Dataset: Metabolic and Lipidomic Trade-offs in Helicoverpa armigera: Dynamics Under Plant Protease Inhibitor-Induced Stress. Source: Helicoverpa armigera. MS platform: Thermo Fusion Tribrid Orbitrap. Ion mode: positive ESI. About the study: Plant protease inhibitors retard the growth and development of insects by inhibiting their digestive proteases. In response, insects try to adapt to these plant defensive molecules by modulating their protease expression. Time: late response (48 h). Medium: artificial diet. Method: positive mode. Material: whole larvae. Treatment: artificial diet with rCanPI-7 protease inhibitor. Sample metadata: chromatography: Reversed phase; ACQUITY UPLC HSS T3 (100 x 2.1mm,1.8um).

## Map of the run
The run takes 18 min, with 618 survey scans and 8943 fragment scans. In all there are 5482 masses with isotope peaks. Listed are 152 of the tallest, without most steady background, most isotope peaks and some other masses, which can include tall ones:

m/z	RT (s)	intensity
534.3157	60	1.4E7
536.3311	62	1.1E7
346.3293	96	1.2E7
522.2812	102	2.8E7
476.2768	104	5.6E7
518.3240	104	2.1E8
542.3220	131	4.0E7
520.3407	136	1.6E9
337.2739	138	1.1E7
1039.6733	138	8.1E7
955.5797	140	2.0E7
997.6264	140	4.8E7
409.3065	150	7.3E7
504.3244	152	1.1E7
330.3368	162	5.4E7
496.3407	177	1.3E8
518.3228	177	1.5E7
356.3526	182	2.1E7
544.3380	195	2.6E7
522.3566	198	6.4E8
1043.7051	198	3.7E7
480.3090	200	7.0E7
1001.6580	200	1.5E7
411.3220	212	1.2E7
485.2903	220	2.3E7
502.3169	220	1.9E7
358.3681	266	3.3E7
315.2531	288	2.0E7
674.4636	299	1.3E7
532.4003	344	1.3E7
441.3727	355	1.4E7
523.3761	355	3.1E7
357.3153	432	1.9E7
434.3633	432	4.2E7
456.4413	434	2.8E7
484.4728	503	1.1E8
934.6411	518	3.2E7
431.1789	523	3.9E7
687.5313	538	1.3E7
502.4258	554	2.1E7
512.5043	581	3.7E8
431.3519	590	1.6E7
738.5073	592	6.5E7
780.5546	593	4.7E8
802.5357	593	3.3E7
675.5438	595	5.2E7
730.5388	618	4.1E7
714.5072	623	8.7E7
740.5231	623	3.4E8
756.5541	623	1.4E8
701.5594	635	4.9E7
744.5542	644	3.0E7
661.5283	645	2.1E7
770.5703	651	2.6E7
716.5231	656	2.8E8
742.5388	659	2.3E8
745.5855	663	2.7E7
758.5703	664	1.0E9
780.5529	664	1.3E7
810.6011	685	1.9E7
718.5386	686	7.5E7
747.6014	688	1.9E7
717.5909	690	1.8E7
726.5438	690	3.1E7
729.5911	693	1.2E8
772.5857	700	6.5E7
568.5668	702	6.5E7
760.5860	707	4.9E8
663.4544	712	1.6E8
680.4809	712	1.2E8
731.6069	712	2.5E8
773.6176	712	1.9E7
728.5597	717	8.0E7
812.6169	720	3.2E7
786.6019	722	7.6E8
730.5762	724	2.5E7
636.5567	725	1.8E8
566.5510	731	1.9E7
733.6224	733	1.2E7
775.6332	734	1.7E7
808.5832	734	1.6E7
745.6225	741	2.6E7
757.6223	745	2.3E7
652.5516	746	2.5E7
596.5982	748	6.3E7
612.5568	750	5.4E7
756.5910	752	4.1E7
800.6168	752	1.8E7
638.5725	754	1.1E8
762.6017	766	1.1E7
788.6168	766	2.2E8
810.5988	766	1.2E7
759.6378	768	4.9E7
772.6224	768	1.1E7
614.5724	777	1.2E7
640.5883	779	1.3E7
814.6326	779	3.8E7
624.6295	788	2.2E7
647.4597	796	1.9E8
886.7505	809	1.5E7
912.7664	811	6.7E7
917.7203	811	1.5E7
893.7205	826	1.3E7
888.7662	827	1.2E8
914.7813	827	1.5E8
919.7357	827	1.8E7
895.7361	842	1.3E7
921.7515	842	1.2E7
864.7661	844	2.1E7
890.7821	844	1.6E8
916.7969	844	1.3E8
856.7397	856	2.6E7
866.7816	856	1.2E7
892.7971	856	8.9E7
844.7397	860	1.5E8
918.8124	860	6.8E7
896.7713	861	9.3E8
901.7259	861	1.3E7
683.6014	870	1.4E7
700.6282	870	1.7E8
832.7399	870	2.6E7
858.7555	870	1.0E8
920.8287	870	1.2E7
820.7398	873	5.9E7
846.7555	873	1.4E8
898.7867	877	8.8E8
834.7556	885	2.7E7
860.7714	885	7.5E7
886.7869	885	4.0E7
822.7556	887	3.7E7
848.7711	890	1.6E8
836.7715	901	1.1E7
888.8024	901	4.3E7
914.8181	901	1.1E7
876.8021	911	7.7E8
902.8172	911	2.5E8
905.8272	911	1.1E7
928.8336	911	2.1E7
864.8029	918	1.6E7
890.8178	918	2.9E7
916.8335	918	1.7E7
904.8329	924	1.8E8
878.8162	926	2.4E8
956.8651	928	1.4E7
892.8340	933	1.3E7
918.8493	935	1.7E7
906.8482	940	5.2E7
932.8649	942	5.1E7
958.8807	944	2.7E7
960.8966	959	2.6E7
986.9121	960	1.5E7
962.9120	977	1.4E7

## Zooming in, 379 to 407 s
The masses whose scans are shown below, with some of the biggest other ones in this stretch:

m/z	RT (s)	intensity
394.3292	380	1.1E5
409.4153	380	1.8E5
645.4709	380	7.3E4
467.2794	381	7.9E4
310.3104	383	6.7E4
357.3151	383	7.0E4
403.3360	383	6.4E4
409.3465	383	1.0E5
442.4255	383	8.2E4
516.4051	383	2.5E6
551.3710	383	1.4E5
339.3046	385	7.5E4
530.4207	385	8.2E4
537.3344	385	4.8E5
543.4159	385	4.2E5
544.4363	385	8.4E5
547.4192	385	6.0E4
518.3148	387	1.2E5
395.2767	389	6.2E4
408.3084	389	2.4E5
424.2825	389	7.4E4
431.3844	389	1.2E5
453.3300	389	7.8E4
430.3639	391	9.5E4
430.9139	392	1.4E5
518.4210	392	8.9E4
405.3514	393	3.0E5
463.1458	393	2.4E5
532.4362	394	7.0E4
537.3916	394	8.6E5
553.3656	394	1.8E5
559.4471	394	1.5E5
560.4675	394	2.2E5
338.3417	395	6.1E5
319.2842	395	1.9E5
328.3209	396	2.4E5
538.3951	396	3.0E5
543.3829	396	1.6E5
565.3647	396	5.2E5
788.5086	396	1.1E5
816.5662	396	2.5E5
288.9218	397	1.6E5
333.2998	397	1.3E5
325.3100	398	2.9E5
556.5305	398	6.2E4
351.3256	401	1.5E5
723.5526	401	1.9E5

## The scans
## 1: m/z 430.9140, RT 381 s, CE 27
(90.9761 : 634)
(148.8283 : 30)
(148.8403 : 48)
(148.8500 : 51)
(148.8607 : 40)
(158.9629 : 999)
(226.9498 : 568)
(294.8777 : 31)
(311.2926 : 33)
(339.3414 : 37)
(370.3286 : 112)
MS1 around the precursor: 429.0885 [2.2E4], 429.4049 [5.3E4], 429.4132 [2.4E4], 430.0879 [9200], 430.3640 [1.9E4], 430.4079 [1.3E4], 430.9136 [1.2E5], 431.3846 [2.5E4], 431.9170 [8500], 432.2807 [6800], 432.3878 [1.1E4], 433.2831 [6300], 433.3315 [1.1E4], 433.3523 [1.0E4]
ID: Likely salt cluster ion. Estimated probability 0.84.

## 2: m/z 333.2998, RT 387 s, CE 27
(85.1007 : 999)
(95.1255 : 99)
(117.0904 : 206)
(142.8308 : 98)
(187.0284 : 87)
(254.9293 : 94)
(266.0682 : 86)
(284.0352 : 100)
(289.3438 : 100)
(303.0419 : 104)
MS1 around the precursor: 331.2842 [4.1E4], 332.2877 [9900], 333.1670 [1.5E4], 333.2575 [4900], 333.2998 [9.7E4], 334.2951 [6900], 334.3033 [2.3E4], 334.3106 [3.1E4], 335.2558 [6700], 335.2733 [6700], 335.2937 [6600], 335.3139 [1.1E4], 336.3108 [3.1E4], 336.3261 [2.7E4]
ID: Ion C19H41O4+, likely [M+H]+ of C19H40O4; structure open. A better scan would help confirm this. Estimated probability 0.72.
Fragment ions:
  m/z 117.0904 C6H13O2+
  m/z 85.1007 C6H13+

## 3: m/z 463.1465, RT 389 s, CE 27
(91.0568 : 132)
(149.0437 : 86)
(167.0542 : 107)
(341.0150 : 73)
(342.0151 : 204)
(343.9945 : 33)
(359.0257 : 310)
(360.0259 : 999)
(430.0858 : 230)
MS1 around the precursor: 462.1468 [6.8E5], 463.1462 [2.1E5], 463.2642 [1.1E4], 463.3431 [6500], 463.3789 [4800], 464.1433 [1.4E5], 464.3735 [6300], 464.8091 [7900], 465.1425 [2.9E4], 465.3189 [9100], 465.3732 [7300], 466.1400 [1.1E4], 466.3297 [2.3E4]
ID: Likely siloxane background ion. Estimated probability 0.95.

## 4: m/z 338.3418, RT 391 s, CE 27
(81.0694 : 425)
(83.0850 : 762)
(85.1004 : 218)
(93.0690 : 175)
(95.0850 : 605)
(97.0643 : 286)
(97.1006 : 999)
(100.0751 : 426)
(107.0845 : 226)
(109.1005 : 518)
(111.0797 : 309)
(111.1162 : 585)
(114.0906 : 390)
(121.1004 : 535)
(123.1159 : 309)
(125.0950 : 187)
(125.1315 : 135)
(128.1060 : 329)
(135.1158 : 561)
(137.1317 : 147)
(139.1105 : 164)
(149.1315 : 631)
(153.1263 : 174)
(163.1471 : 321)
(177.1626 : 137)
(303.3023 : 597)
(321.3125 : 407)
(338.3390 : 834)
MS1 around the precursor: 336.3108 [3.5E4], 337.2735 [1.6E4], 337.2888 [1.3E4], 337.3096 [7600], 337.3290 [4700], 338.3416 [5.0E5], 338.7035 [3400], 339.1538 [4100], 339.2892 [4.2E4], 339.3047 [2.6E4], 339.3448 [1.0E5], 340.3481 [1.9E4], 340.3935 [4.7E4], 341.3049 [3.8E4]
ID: Ion formula C22H44NO+; adduct and structure open. Estimated probability 1.00. Class: Fatty Acyls.
Fragment ions:
  m/z 338.3390 precursor
  m/z 321.3125 C22H41O+
  m/z 303.3023 C22H39+
  m/z 177.1626 C13H21+
  m/z 163.1471 C12H19+
  m/z 153.1263 C10H17O+
  m/z 149.1315 C11H17+
  m/z 139.1105 C9H15O+
  m/z 137.1317 C10H17+
  m/z 135.1158 C10H15+
  m/z 128.1060 C7H14NO+
  m/z 125.1315 C9H17+
  m/z 125.0950 C8H13O+
  m/z 123.1159 C9H15+
  m/z 121.1004 C9H13+
  m/z 114.0906 C6H12NO+
  m/z 111.1162 C8H15+
  m/z 111.0797 C7H11O+
  m/z 109.1005 C8H13+
  m/z 107.0845 C8H11+
  m/z 100.0751 C5H10NO+
  m/z 97.1006 C7H13+
  m/z 97.0643 C6H9O+
  m/z 95.0850 C7H11+
  m/z 93.0690 C7H9+
  m/z 85.1004 C6H13+
  m/z 83.0850 C6H11+
  m/z 81.0694 C6H9+

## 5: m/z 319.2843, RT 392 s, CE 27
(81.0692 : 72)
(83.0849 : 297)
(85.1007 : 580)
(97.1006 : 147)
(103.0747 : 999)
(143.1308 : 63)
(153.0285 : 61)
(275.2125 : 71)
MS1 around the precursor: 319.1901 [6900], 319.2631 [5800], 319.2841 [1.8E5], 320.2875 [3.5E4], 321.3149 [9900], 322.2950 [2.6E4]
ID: Ion C18H39O4+, likely [M+H]+ of C18H38O4; structure open. Estimated probability 0.95.
Fragment ions:
  m/z 103.0747 C5H11O2+
  m/z 97.1006 C7H13+
  m/z 85.1007 C6H13+
  m/z 83.0849 C6H11+
  m/z 81.0692 C6H9+
Possible structures for C18H38O4 [M+H]+ (probability):
  11% 1-[2-[2-(2-methoxyethoxy)ethoxy]ethoxy]undecane, CCCCCCCCCCCOCCOCCOCCOC
  89% none of these

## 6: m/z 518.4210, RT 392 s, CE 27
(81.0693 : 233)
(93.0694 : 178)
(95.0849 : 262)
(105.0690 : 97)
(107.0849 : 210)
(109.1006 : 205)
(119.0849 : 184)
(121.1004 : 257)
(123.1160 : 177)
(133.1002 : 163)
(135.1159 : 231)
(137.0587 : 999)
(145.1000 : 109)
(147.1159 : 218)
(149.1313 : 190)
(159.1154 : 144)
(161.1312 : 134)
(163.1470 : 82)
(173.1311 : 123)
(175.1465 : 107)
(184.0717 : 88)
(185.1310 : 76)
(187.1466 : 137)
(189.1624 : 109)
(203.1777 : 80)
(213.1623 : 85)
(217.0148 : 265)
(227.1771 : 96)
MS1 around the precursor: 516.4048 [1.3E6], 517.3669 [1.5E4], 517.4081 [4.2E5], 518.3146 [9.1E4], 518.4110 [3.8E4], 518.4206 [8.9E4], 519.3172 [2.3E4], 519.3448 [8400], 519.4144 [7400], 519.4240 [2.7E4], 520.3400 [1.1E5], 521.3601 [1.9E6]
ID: Ion C32H56NO4+, likely [M+NH4]+ of C32H52O4; structure open. Estimated probability 0.94.
Fragment ions:
  m/z 227.1771 C17H23+
  m/z 213.1623 C16H21+
  m/z 203.1777 C15H23+
  m/z 189.1624 C14H21+
  m/z 187.1466 C14H19+
  m/z 185.1310 C14H17+
  m/z 175.1465 C13H19+
  m/z 173.1311 C13H17+
  m/z 163.1470 C12H19+
  m/z 161.1312 C12H17+
  m/z 159.1154 C12H15+
  m/z 149.1313 C11H17+
  m/z 147.1159 C11H15+
  m/z 145.1000 C11H13+
  m/z 137.0587 C8H9O2+
  m/z 135.1159 C10H15+
  m/z 133.1002 C10H13+
  m/z 123.1160 C9H15+
  m/z 121.1004 C9H13+
  m/z 119.0849 C9H11+
  m/z 109.1006 C8H13+
  m/z 107.0849 C8H11+
  m/z 105.0690 C8H9+
  m/z 95.0849 C7H11+
  m/z 93.0694 C7H9+
  m/z 81.0693 C6H9+

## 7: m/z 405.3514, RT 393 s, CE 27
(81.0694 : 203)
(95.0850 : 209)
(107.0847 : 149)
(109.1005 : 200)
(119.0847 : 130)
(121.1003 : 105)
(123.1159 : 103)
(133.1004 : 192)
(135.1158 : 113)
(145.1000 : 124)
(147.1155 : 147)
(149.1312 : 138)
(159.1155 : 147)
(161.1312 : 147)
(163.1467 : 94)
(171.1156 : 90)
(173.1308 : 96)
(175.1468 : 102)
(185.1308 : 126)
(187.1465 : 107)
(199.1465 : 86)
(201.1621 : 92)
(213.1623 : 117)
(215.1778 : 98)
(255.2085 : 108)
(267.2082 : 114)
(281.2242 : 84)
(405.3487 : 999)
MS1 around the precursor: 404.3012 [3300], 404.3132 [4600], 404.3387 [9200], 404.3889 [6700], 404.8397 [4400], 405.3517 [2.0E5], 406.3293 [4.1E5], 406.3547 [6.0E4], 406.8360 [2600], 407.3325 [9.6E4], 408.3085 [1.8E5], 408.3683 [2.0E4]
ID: Ion formula C30H45+; adduct and structure open. Estimated probability 0.98.
Fragment ions:
  m/z 405.3487 precursor
  m/z 281.2242 C21H29+
  m/z 267.2082 C20H27+
  m/z 255.2085 C19H27+
  m/z 215.1778 C16H23+
  m/z 213.1623 C16H21+
  m/z 201.1621 C15H21+
  m/z 199.1465 C15H19+
  m/z 187.1465 C14H19+
  m/z 185.1308 C14H17+
  m/z 175.1468 C13H19+
  m/z 173.1308 C13H17+
  m/z 171.1156 C13H15+
  m/z 163.1467 C12H19+
  m/z 161.1312 C12H17+
  m/z 159.1155 C12H15+
  m/z 149.1312 C11H17+
  m/z 147.1155 C11H15+
  m/z 145.1000 C11H13+
  m/z 135.1158 C10H15+
  m/z 133.1004 C10H13+
  m/z 123.1159 C9H15+
  m/z 121.1003 C9H13+
  m/z 119.0847 C9H11+
  m/z 109.1005 C8H13+
  m/z 107.0847 C8H11+
  m/z 95.0850 C7H11+
  m/z 81.0694 C6H9+
Possible structures for C30H48O2 [M+H-2H2O]+ (probability):
  11% Ganodermadiol, CC(=CCCC(C)C1CCC2(C)C3=CCC4C(C)(CCC(O)C4(C)C)C3=CCC12C)CO
  89% none of these

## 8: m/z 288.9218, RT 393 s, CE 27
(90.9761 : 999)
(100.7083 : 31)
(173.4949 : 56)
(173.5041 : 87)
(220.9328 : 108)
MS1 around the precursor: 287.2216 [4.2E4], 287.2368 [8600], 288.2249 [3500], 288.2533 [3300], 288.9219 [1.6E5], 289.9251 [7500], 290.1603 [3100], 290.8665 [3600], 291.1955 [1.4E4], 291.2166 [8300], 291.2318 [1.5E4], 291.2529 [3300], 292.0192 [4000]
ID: Likely inorganic or metal-containing ion. A better scan would help confirm this. Estimated probability 0.78.

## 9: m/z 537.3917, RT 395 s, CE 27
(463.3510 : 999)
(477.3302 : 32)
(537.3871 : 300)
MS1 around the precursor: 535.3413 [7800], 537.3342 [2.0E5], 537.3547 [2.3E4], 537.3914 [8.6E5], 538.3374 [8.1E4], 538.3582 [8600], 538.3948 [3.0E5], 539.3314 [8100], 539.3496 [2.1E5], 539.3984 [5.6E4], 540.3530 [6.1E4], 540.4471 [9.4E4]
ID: Tentative composition C33H54NaO4+. Estimated probability 0.58.
Fragment ions:
  m/z 537.3871 precursor
  m/z 463.3510 C30H48NaO2+

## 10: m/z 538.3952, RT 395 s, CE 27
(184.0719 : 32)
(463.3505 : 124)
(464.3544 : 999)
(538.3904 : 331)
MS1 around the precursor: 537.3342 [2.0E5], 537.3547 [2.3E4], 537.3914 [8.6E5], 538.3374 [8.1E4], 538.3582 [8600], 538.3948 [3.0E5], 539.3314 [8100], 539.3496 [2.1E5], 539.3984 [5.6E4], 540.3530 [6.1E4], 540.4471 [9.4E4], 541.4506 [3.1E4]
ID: Tentative formulas, best first: C27H56NO9+, score 0.59. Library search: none.

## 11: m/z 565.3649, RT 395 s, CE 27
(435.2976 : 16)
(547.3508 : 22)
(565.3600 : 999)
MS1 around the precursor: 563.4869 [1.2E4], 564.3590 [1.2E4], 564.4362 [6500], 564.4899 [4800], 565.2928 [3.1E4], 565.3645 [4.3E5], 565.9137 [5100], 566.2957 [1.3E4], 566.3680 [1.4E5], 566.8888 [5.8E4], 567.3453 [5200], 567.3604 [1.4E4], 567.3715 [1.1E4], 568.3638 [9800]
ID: Ion C29H54N2NaO5S+, likely [M+Na]+ of C29H54N2O5S; structure open. This ion alone may not settle the call. Estimated probability 0.89.
Fragment ions:
  m/z 565.3600 precursor
  m/z 547.3508 C29H52N2NaO4S+
  m/z 435.2976 C23H44N2NaO2S+

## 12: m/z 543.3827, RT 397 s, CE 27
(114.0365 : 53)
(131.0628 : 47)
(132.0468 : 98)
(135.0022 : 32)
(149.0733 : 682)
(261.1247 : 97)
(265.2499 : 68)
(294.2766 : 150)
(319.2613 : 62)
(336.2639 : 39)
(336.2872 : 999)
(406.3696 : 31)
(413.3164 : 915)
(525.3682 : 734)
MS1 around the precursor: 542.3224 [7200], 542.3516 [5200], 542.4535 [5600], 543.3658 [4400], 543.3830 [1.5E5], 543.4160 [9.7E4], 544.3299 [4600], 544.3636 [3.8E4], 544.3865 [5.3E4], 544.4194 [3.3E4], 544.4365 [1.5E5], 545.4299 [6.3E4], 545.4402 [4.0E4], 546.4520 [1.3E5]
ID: Comes out with scan 11, and the two masses fit one molecule, C29H54N2O5S, as [M+Na]+ there and [M+H]+ here. That would make the ion C29H55N2O5S+.
Fragment ions:
  m/z 525.3682 C29H53N2O4S+
  m/z 413.3164 C23H45N2O2S+
  m/z 336.2872 C21H38NO2+
  m/z 319.2613 C21H35O2+
  m/z 294.2766 C19H36NO+
  m/z 265.2499 C18H33O+
  m/z 149.0733 C5H13N2OS+
  m/z 132.0468 C5H10NOS+
  m/z 131.0628 C5H11N2S+
  m/z 114.0365 C5H8NS+
Possible structures for C29H54N2O5S [M+H]+ (probability):
  17% CCCCCCCCC=CCCCCCCCC(=O)SCCNC(=O)CCNC(=O)C(O)C(C)(C)CO (in silico)
  83% none of these

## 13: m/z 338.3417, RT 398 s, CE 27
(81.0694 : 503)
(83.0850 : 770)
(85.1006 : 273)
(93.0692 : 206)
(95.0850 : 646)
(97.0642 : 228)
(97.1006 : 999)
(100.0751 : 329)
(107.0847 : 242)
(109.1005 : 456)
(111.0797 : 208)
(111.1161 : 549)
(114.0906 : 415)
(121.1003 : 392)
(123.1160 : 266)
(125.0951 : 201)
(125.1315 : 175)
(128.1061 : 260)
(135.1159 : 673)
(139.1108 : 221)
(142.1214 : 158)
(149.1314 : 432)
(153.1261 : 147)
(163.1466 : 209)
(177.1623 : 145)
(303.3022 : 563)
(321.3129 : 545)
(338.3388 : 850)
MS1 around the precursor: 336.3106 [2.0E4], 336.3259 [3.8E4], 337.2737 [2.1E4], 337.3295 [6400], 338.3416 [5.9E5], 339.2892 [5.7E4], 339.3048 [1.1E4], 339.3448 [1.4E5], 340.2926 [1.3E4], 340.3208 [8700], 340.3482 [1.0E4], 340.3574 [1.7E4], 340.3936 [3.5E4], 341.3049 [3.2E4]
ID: Ion formula C22H44NO+; adduct and structure open. Estimated probability 1.00. Class: Fatty Acyls. May be an in-source fragment.
Fragment ions:
  m/z 338.3388 precursor
  m/z 321.3129 C22H41O+
  m/z 303.3022 C22H39+
  m/z 177.1623 C13H21+
  m/z 163.1466 C12H19+
  m/z 153.1261 C10H17O+
  m/z 149.1314 C11H17+
  m/z 142.1214 C8H16NO+
  m/z 139.1108 C9H15O+
  m/z 135.1159 C10H15+
  m/z 128.1061 C7H14NO+
  m/z 125.1315 C9H17+
  m/z 125.0951 C8H13O+
  m/z 123.1160 C9H15+
  m/z 121.1003 C9H13+
  m/z 114.0906 C6H12NO+
  m/z 111.1161 C8H15+
  m/z 111.0797 C7H11O+
  m/z 109.1005 C8H13+
  m/z 107.0847 C8H11+
  m/z 100.0751 C5H10NO+
  m/z 97.1006 C7H13+
  m/z 97.0642 C6H9O+
  m/z 95.0850 C7H11+
  m/z 93.0692 C7H9+
  m/z 85.1006 C6H13+
  m/z 83.0850 C6H11+
  m/z 81.0694 C6H9+

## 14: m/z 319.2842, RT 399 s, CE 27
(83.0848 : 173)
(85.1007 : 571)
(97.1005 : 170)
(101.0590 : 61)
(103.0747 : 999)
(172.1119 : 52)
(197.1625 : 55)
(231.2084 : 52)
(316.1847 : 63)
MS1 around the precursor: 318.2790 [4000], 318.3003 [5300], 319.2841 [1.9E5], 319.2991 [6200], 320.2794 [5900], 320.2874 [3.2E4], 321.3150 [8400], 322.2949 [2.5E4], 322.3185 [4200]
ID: Ion C18H39O4+, likely [M+H]+ of C18H38O4; structure open. Estimated probability 0.95. Class: Organooxygen compounds.
Fragment ions:
  m/z 231.2084 C17H27+
  m/z 103.0747 C5H11O2+
  m/z 101.0590 C5H9O2+
  m/z 97.1005 C7H13+
  m/z 85.1007 C6H13+
  m/z 83.0848 C6H11+
Possible structures for C18H38O4 [M+H]+ (probability):
  11% 1-[2-[2-(2-methoxyethoxy)ethoxy]ethoxy]undecane, CCCCCCCCCCCOCCOCCOCCOC
  89% none of these

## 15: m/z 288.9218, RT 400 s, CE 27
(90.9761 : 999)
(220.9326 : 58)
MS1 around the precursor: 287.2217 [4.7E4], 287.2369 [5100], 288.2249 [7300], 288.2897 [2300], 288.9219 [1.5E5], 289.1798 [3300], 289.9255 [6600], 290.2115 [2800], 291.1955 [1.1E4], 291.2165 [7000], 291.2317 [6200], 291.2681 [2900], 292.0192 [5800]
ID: Likely inorganic or metal-containing ion. Estimated probability 0.65.

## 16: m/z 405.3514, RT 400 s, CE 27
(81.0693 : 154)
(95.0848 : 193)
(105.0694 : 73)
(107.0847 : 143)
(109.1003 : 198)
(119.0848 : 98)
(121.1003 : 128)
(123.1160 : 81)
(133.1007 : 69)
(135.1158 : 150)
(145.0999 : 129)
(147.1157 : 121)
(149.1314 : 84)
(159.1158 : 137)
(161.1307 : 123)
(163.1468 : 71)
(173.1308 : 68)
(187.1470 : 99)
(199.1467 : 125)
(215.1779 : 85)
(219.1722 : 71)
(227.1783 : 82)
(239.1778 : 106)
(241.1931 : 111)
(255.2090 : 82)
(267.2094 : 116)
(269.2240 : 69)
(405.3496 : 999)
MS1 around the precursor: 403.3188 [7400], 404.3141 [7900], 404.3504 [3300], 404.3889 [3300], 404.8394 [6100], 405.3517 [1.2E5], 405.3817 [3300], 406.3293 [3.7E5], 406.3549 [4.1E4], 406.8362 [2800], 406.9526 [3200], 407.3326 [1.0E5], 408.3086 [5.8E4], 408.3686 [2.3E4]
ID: Tentative composition C30H45+. Estimated probability 0.52.
Fragment ions:
  m/z 405.3496 precursor
  m/z 269.2240 C20H29+
  m/z 267.2094 C20H27+
  m/z 255.2090 C19H27+
  m/z 241.1931 C18H25+
  m/z 239.1778 C18H23+
  m/z 227.1783 C17H23+
  m/z 215.1779 C16H23+
  m/z 199.1467 C15H19+
  m/z 187.1470 C14H19+
  m/z 173.1308 C13H17+
  m/z 163.1468 C12H19+
  m/z 161.1307 C12H17+
  m/z 159.1158 C12H15+
  m/z 149.1314 C11H17+
  m/z 147.1157 C11H15+
  m/z 145.0999 C11H13+
  m/z 135.1158 C10H15+
  m/z 133.1007 C10H13+
  m/z 123.1160 C9H15+
  m/z 121.1003 C9H13+
  m/z 119.0848 C9H11+
  m/z 109.1003 C8H13+
  m/z 107.0847 C8H11+
  m/z 105.0694 C8H9+
  m/z 95.0848 C7H11+
  m/z 81.0693 C6H9+

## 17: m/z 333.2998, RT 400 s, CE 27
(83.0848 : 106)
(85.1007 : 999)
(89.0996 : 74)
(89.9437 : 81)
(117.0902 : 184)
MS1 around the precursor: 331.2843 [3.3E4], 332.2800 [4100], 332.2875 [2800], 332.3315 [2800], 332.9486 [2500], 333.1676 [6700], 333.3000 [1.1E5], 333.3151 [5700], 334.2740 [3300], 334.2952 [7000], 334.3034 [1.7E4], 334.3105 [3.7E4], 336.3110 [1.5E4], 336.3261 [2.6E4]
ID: Tentative composition C19H41O4+. Estimated probability 0.75.
Fragment ions:
  m/z 117.0902 C6H13O2+
  m/z 85.1007 C6H13+
  m/z 83.0848 C6H11+

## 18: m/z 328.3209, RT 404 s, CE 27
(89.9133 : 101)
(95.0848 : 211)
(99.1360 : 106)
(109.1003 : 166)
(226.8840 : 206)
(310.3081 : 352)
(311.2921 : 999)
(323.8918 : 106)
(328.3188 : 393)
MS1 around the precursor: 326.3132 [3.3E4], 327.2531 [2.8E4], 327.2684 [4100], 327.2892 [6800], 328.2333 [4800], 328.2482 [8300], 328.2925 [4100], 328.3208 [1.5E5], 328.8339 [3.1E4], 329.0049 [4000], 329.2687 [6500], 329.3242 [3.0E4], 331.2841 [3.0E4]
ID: Tentatively N-(3-hydroxypropyl)heptadecanamide, CCCCCCCCCCCCCCCCC(=O)NCCCO or a related isomer (C20H41NO2, [M+H]+). Estimated probability 0.52. Class: Organonitrogen compounds.
Fragment ions:
  m/z 328.3188 precursor
  m/z 311.2921 C20H39O2+
  m/z 310.3081 C20H40NO+
  m/z 109.1003 C8H13+
  m/z 95.0848 C7H11+

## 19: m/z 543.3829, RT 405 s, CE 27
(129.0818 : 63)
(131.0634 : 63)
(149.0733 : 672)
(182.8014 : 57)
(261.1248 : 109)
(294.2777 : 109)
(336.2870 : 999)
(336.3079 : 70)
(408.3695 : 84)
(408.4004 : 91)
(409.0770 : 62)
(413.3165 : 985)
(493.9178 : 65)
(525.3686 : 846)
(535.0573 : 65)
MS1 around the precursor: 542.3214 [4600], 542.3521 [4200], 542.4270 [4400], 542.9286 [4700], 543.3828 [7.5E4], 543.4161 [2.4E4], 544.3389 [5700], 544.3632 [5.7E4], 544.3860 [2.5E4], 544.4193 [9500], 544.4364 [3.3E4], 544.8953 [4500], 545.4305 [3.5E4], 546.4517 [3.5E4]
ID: Appears at about the same time as scan 11, and together they fit one molecule, C29H54N2O5S, as [M+Na]+ there and [M+H]+ here. So this ion is probably C29H55N2O5S+.
Fragment ions:
  m/z 525.3686 C29H53N2O4S+
  m/z 413.3165 C23H45N2O2S+
  m/z 336.2870 C21H38NO2+
  m/z 294.2777 C19H36NO+
  m/z 149.0733 C5H13N2OS+
  m/z 131.0634 C5H11N2S+
Possible structures for C29H54N2O5S [M+H]+ (probability):
  17% CCCCCCCCC=CCCCCCCCC(=O)SCCNC(=O)CCNC(=O)C(O)C(C)(C)CO (in silico)
  83% none of these

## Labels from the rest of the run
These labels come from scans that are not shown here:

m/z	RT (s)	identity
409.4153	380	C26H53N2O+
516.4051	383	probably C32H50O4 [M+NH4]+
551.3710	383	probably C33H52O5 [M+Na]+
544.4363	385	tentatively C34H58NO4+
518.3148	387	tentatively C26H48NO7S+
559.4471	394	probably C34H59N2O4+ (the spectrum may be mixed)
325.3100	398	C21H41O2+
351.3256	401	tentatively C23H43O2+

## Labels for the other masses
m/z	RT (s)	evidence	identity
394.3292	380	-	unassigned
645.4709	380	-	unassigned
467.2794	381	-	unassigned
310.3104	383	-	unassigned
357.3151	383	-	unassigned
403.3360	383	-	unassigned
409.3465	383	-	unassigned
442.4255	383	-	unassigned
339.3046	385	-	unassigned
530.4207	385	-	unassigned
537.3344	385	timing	probably [M+K]+ of the molecule that gives 516.4051 (C32H50O4)
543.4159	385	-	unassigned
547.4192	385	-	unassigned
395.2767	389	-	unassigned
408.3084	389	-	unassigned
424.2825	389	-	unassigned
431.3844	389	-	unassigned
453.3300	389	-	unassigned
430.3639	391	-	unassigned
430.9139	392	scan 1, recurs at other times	probably a salt cluster ion (perhaps background, or a peak's tail)
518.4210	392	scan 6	probably C32H52O4 [M+NH4]+
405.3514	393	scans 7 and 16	C30H45+
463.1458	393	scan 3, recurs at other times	probably a siloxane background ion (perhaps background, or a peak's tail)
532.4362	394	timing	probably [M+NH4]+ of the molecule that gives 537.3916 (tentatively C33H54O4)
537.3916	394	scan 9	tentatively C33H54NaO4+, which with 532.4362 and 553.3656 fits [M+Na]+ of C33H54O4
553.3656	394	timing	probably [M+K]+ of the molecule that gives 537.3916 (tentatively C33H54O4)
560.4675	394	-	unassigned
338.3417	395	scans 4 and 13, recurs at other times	C22H44NO+ (perhaps background, or a peak's tail)
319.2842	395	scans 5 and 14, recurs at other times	probably C18H38O4 [M+H]+ (perhaps background, or a peak's tail)
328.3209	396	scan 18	tentatively N-(3-hydroxypropyl)heptadecanamide or an isomer, C20H41NO2 [M+H]+
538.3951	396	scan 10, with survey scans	probably an isotope peak of 537.3916
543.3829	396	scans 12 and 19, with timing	probably [M+H]+ of the molecule that gives 565.3647 (C29H54N2O5S)
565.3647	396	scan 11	probably C29H54N2O5S [M+Na]+
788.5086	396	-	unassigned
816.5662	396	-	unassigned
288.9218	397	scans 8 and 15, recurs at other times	probably an inorganic or metal-containing ion (perhaps background, or a peak's tail)
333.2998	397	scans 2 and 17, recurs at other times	probably C19H40O4 [M+H]+ (perhaps background, or a peak's tail)
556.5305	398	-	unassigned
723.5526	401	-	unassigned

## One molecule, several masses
- At 383 s, 2 masses probably come from one molecule, C32H50O4: 516.4051 [M+NH4]+ and 537.3344 [M+K]+.
- At 394 s, 3 masses probably come from one molecule, C33H54O4: 537.3916 [M+Na]+, 532.4362 [M+NH4]+ and 553.3656 [M+K]+.
- At 396 s, 2 masses probably come from one molecule, C29H54N2O5S: 565.3647 [M+Na]+ and 543.3829 [M+H]+.